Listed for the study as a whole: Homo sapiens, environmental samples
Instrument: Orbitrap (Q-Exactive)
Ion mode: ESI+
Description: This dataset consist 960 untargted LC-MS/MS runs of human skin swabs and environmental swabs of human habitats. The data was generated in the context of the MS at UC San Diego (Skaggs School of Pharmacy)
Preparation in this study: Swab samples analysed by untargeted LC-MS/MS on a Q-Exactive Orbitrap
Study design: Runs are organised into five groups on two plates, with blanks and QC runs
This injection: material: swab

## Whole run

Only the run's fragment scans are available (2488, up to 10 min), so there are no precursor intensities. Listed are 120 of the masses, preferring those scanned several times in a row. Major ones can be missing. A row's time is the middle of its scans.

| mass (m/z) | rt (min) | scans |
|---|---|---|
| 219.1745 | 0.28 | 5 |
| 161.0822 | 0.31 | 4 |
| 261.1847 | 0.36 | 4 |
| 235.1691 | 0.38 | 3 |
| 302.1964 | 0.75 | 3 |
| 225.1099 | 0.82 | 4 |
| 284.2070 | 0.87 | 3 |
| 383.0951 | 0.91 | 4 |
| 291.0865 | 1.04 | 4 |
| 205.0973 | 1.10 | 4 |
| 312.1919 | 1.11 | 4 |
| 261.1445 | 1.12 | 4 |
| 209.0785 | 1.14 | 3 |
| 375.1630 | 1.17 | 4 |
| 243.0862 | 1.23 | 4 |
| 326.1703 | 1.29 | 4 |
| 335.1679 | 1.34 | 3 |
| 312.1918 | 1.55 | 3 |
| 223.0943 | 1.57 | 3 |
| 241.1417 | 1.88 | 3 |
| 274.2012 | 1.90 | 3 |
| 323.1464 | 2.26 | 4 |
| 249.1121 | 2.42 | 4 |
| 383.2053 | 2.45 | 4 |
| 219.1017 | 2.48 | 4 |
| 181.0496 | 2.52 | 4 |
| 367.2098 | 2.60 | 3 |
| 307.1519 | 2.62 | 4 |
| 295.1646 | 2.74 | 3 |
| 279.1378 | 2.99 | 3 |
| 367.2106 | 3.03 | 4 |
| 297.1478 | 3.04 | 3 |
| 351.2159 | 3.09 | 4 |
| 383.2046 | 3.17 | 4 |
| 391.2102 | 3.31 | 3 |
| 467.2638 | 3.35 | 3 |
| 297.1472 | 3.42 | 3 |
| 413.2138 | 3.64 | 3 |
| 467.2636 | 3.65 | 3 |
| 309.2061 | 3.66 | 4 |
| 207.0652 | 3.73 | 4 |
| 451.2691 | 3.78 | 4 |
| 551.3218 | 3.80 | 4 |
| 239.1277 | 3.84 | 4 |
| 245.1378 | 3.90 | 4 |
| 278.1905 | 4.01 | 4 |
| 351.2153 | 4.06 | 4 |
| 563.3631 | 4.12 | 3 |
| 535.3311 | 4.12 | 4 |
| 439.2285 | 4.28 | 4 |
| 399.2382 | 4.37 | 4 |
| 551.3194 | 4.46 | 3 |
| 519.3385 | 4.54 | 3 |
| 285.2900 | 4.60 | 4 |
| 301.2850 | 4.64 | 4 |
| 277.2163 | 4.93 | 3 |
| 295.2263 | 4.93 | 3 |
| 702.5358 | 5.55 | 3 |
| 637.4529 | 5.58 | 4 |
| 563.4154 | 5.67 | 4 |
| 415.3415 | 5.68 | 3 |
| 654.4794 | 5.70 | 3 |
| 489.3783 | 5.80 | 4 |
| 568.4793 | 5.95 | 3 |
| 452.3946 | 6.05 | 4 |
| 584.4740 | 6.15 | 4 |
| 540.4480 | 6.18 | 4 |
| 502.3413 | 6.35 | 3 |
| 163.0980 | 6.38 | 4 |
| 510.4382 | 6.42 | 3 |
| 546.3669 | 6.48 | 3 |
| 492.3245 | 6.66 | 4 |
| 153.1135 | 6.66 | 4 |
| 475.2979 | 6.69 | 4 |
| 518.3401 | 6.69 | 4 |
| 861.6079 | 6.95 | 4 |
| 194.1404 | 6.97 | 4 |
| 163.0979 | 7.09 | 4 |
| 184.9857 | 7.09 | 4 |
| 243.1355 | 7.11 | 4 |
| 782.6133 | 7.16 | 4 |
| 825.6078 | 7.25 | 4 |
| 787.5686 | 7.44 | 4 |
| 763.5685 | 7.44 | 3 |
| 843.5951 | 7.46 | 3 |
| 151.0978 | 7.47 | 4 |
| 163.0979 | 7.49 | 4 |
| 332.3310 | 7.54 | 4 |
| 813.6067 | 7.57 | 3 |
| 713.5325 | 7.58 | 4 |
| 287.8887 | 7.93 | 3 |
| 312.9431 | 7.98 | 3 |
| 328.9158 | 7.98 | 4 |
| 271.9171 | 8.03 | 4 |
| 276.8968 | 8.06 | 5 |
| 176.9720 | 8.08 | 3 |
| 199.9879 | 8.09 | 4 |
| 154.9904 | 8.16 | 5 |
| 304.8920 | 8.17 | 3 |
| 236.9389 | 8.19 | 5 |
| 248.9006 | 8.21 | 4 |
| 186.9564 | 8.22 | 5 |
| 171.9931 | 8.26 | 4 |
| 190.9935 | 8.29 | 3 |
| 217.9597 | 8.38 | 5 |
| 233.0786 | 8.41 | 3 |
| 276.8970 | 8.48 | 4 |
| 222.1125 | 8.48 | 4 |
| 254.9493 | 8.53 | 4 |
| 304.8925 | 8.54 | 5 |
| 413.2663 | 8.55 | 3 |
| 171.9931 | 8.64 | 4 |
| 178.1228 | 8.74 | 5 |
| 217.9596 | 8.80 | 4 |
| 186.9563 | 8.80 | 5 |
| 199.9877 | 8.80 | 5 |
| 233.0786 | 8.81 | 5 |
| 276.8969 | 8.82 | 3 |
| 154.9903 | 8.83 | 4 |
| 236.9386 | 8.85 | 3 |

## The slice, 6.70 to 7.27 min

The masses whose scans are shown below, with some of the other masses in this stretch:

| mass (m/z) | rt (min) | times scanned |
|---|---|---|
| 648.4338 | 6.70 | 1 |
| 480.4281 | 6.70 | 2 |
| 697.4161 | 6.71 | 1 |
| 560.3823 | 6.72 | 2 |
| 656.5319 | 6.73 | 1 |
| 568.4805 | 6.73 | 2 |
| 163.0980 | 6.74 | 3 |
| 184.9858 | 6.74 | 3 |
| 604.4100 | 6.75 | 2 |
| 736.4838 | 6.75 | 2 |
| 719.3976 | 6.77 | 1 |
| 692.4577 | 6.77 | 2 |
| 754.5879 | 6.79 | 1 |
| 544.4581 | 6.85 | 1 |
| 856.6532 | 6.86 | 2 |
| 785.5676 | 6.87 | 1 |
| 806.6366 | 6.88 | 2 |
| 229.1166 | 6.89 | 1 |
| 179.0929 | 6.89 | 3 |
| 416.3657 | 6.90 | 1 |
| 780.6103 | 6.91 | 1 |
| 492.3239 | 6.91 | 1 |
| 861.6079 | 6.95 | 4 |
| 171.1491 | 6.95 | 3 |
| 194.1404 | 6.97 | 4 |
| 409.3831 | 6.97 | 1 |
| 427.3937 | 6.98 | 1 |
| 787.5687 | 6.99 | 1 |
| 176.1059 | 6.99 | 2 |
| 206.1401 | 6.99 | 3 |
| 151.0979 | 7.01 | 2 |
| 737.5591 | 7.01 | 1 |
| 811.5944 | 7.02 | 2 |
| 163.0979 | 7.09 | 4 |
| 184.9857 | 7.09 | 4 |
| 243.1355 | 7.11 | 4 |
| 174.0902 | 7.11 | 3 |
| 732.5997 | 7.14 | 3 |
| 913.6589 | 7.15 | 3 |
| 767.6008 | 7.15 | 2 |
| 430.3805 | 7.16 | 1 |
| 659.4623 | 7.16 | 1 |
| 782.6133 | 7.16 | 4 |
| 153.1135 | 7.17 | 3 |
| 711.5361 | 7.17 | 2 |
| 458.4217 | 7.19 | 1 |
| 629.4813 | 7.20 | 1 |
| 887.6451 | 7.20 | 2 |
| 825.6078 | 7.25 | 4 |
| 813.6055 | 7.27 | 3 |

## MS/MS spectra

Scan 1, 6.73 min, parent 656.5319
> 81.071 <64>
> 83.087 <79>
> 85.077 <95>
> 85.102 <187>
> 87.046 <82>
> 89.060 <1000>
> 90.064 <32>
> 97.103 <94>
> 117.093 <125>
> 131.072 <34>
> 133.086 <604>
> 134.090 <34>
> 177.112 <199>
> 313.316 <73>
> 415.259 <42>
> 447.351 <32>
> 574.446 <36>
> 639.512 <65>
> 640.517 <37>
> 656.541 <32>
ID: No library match. No formula scored well. By mass alone: 133.086 C6H13O3+, 89.060 C4H9O2+, 85.102 C6H13+. Often a marker: 133.086 (polyethylene glycol unit), 89.060 (polyethylene glycol unit); isomers are possible.

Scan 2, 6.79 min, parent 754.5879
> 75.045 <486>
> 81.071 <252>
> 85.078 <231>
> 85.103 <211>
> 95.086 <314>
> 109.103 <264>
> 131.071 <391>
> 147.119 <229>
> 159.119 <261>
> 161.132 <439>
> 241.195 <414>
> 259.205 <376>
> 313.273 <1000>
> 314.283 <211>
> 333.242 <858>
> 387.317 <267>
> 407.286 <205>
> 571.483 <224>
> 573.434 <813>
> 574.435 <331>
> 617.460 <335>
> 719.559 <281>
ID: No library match. No formula scored well. By mass alone: 161.132 C12H17+, 131.071 C6H11O3+, 95.086 C7H11+, 75.045 C3H7O2+.

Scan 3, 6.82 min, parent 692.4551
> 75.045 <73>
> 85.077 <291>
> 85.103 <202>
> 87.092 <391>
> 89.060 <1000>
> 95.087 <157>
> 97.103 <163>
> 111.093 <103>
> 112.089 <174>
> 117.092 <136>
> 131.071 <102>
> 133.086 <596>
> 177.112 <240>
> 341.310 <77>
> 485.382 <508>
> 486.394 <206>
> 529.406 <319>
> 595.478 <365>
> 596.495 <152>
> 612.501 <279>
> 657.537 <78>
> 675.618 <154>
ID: Tentative composition C35H66NO12+. The call may need more than this one scan.
Peaks: 89.060 = C4H9O2+; 131.071 = C6H11O3+; 133.086 = C6H13O3+; 177.112 = C8H17O4+; 485.382 = C28H53O6+
Candidates for C35H62O12 [M+NH4]+, with the chance of each: CCCCCCCCc1ccc(OCCOCCOCCOCCOCCOCCOCCOCCOCCOCCC(=O)O)cc1 0.08; CCCCCCCCc1ccc(OCCOCCOCCOCCOCCOCCOCCOCCOCCOCC(=O)OC)cc1 0.03; not listed 0.89

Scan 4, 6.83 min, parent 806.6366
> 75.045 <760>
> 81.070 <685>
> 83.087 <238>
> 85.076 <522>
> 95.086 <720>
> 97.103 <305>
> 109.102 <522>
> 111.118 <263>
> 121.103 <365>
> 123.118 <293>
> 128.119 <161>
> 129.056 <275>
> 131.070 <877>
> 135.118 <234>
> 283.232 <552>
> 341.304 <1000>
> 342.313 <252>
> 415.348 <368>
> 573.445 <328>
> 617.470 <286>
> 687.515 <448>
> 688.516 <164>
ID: Likely formula C44H84O11 ([M+NH4]+, ion C44H88NO11+).
Peaks: 75.045 = C3H7O2+; 81.070 = C6H9+; 83.087 = C6H11+; 95.086 = C7H11+; 109.102 = C8H13+; 131.070 = C6H11O3+; 341.304 = C21H41O3+

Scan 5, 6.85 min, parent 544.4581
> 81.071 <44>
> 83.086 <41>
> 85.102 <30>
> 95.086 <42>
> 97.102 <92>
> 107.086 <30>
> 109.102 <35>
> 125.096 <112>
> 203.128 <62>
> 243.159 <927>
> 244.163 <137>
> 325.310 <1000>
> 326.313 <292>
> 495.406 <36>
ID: Tentative composition C31H62NO6+.
Peaks: 81.071 = C6H9+; 83.086 = C6H11+; 95.086 = C7H11+; 97.102 = C7H13+; 125.096 = C8H13O+; 203.128 = C10H19O4+; 243.159 = C13H23O4+; 325.310 = C21H41O2+

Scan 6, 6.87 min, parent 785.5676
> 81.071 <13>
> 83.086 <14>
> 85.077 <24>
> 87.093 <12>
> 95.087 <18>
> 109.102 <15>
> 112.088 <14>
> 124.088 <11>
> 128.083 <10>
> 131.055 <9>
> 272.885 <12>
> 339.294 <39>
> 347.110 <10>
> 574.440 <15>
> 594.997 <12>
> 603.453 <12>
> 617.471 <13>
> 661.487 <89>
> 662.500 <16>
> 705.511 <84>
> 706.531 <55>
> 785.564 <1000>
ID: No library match. No formula scored well. By mass alone: 85.077 C4H9N2+, 83.086 C6H11+.

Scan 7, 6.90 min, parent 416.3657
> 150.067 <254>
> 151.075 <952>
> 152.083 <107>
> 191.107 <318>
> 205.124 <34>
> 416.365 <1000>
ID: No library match. Formula candidates: C24H51NO2P+, score 0.13.

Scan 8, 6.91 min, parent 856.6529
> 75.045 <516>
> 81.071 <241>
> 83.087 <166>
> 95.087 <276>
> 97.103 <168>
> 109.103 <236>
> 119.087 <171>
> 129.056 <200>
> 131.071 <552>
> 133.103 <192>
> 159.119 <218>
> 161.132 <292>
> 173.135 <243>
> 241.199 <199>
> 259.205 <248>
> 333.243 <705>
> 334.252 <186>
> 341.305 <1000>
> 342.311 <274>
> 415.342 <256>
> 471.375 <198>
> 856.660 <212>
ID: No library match. No formula scored well. By mass alone: 161.132 C12H17+, 131.071 C6H11O3+, 75.045 C3H7O2+.

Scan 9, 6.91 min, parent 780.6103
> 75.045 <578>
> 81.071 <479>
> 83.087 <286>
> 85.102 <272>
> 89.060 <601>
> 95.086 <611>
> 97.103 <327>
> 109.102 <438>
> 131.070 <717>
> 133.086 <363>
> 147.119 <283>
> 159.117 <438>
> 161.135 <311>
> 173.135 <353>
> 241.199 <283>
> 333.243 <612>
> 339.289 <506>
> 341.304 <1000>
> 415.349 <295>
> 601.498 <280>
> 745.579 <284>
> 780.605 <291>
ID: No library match. No formula scored well. By mass alone: 159.117 C12H15+, 133.086 C6H13O3+, 95.086 C7H11+, 89.060 C4H9O2+, 81.071 C6H9+, 75.045 C3H7O2+. Often a marker: 133.086 (polyethylene glycol unit), 89.060 (polyethylene glycol unit); isomers are possible.

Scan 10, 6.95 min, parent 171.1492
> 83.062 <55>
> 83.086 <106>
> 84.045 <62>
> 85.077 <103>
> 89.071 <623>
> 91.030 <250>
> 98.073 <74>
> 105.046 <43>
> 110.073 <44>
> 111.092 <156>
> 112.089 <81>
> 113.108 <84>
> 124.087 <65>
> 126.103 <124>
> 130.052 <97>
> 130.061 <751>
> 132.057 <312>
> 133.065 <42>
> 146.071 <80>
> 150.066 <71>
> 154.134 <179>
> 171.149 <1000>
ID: Tentative composition C9H19N2O+. This scan alone may not settle the call.

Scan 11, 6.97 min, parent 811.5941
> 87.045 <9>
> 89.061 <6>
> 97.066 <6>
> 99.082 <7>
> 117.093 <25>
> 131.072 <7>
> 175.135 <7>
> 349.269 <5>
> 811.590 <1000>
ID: Tentative composition C44H84NaO11+. This ion alone may not settle the call.

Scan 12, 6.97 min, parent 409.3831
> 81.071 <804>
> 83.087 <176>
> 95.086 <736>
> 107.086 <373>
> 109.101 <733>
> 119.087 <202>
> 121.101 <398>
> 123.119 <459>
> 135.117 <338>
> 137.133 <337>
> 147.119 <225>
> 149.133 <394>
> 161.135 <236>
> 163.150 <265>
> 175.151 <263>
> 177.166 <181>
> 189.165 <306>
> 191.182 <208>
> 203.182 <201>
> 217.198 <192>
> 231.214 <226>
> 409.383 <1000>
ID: Likely formula C30H50O ([M+H-H2O]+, ion C30H49+). This scan alone may not settle the call.
Peaks: 81.071 = C6H9+; 95.086 = C7H11+; 107.086 = C8H11+; 109.101 = C8H13+; 121.101 = C9H13+; 135.117 = C10H15+; 137.133 = C10H17+; 149.133 = C11H17+; 189.165 = C14H21+; 409.383 = C30H49+ precursor

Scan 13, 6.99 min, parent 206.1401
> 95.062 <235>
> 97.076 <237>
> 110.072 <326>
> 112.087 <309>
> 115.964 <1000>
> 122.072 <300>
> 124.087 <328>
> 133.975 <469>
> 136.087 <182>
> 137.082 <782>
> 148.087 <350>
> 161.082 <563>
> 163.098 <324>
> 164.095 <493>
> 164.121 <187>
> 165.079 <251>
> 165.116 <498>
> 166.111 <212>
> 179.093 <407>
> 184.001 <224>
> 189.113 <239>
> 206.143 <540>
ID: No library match. No formula scored well. Neutral losses: NH3 to 189.113, C2H7N to 161.082. By mass alone: 148.087 C8H10N3+, 137.082 C6H9N4+, 136.087 C7H10N3+, 97.076 C5H9N2+.

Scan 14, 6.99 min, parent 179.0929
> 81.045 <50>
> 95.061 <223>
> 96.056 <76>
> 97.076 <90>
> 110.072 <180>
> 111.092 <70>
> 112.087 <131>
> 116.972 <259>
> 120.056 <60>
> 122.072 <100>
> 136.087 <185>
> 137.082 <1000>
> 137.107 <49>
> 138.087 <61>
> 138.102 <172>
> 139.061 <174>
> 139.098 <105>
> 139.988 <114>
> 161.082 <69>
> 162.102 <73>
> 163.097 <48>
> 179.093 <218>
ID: Likely formula C8H10N4O ([M+H]+, ion C8H11N4O+).
Peaks: 81.045 = C4H5N2+; 95.061 = C5H7N2+; 96.056 = C4H6N3+; 97.076 = C5H9N2+; 110.072 = C5H8N3+; 111.092 = C6H11N2+; 112.087 = C5H10N3+; 120.056 = C6H6N3+; 122.072 = C6H8N3+; 136.087 = C7H10N3+; 137.082 = C6H9N4+; 139.061 = C5H7N4O+; 161.082 = C8H9N4+; 179.093 = C8H11N4O+ precursor

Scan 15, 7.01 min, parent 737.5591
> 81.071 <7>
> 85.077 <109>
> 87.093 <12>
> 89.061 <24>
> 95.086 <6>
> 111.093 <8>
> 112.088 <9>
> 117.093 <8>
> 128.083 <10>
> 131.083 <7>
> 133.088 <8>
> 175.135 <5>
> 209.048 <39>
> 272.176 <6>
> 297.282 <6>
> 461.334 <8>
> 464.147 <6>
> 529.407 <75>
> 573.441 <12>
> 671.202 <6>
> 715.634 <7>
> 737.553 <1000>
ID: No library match. No formula scored well. By mass alone: 95.086 C7H11+, 85.077 C4H9N2+.

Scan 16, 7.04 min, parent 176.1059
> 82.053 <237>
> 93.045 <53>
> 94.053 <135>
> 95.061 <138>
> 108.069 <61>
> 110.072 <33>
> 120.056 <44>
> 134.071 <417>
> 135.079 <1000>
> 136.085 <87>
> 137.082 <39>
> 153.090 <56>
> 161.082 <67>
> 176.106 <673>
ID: Tentative composition C11H14NO+. This scan alone may not settle the call.

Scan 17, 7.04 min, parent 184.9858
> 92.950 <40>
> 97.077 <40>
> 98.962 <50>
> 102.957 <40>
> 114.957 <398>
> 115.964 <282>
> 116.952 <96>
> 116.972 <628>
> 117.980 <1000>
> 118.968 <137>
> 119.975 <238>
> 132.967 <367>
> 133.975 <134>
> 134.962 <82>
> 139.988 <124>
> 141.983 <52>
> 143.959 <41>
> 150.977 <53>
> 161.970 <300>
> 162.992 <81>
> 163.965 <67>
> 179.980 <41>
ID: Likely inorganic or metal-containing ion.

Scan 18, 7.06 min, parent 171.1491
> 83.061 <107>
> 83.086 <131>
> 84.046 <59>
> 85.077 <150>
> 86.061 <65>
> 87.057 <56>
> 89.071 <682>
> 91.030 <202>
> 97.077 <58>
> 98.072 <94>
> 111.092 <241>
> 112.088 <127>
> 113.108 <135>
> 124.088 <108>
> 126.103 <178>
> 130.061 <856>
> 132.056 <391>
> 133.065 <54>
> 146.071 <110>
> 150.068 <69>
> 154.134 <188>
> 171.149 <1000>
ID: Tentative composition C9H19N2O+. This scan alone may not settle the call.

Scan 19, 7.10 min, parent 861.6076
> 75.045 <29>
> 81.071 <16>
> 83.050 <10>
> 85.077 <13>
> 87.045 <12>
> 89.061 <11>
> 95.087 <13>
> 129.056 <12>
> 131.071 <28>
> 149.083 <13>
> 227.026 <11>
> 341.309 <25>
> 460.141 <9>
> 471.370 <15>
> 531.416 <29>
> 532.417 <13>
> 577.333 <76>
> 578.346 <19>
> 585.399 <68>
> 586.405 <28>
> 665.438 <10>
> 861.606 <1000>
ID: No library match. No formula scored well. By mass alone: 131.071 C6H11O3+.

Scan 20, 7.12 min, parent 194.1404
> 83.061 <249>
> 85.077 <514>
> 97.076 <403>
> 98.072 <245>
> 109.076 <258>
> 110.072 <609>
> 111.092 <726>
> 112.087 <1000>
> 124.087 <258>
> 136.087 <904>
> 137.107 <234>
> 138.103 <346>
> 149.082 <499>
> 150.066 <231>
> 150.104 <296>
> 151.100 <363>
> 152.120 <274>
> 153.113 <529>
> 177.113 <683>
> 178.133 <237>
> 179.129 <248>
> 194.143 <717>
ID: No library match. Formula candidates: C9H16N5+, score 0.89. The first would be C9H15N5 as [M+H]+. Under C9H16N5+: assigned ions: 153.113 C7H13N4+, 149.082 C7H9N4+, 138.103 C7H12N3+, 137.107 C8H13N2+, 136.087 C7H10N3+, 124.087 C6H10N3+, 112.087 C5H10N3+, 111.092 C6H11N2+, 110.072 C5H8N3+, 109.076 C6H9N2+, 98.072 C4H8N3+, 97.076 C5H9N2+, 85.077 C4H9N2+, 83.061 C4H7N2+. Neutral losses: NH3 to 177.113, C2H7N to 149.082.

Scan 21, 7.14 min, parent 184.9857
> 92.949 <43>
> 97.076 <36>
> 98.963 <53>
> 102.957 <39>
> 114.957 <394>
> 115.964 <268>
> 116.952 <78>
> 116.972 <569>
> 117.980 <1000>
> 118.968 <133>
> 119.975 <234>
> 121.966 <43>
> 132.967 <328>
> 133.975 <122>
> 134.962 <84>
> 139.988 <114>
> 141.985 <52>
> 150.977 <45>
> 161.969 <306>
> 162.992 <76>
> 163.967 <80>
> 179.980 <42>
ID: Likely inorganic or metal-containing ion.

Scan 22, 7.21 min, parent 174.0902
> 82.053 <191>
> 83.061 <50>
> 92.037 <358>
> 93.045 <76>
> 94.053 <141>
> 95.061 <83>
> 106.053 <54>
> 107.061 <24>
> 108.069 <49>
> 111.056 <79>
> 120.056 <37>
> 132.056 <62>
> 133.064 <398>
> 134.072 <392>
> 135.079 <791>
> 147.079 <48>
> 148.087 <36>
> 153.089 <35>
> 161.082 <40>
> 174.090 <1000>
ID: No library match. No formula scored well. By mass alone: 132.056 C7H6N3+.

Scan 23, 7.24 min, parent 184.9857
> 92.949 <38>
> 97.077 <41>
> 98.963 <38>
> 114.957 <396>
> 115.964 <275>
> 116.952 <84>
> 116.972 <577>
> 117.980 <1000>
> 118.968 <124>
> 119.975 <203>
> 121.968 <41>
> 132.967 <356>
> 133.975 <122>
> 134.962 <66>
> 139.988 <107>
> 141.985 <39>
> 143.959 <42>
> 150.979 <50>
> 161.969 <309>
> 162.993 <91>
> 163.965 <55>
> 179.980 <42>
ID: Likely inorganic or metal-containing ion.

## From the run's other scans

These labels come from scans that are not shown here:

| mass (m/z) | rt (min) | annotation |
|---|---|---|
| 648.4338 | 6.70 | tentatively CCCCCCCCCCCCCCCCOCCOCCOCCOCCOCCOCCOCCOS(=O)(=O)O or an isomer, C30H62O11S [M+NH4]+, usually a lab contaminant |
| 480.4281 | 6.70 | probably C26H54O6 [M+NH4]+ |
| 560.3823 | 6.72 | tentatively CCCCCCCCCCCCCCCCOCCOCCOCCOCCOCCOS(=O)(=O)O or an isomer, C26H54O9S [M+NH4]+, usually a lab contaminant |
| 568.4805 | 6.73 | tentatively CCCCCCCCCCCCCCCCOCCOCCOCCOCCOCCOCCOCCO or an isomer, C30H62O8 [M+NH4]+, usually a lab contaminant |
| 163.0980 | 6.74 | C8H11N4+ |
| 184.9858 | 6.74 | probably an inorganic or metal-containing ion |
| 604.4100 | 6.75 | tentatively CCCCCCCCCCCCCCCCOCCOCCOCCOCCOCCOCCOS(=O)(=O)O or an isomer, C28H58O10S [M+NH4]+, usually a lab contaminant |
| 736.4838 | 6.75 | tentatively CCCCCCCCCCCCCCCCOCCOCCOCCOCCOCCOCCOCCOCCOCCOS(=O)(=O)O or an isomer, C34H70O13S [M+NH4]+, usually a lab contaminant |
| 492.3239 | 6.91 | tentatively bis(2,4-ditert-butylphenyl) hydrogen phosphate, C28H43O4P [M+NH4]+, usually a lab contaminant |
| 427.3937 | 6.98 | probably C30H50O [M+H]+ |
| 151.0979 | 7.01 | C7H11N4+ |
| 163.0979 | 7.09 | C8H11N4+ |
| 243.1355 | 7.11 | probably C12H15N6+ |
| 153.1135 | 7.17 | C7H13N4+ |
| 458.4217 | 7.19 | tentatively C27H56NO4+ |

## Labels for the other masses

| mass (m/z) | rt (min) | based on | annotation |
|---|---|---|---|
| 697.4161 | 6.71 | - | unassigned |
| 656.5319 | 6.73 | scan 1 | unassigned |
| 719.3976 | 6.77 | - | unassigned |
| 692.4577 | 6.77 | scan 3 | tentatively C35H66NO12+ |
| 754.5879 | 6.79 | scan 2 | unassigned |
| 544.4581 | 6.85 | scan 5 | tentatively C31H62NO6+ |
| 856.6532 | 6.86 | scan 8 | unassigned |
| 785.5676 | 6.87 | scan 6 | unassigned |
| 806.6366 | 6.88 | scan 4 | probably C44H84O11 [M+NH4]+ |
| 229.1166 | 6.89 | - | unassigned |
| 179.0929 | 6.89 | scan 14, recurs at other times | probably C8H10N4O [M+H]+ (perhaps background, or a peak's tail) |
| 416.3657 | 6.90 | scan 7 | unassigned |
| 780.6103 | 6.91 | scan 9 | unassigned |
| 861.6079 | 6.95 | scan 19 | unassigned |
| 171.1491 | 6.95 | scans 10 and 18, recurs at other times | tentatively C9H19N2O+ (perhaps background, or a peak's tail) |
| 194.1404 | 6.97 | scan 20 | unassigned |
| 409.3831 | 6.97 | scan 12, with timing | probably [M+H-H2O]+ of the molecule that gives 427.3937 (C30H50O) |
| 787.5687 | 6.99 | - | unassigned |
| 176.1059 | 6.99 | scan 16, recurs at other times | tentatively C11H14NO+ (perhaps background, or a peak's tail) |
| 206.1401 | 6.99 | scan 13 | unassigned |
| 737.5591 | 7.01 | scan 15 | unassigned |
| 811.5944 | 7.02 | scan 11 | tentatively C44H84NaO11+ |
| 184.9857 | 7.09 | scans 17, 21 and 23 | probably an inorganic or metal-containing ion |
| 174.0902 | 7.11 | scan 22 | unassigned |
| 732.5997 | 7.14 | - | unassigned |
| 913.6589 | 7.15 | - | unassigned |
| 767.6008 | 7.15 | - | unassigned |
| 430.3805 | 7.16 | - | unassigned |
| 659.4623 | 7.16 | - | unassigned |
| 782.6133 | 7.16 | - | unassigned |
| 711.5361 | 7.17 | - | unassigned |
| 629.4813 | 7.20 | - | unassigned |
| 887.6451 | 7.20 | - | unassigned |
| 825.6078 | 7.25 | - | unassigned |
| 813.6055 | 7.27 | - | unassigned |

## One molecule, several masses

- At 6.98 min, 2 masses probably come from one molecule, C30H50O: 427.3937 [M+H]+ and 409.3831 [M+H-H2O]+.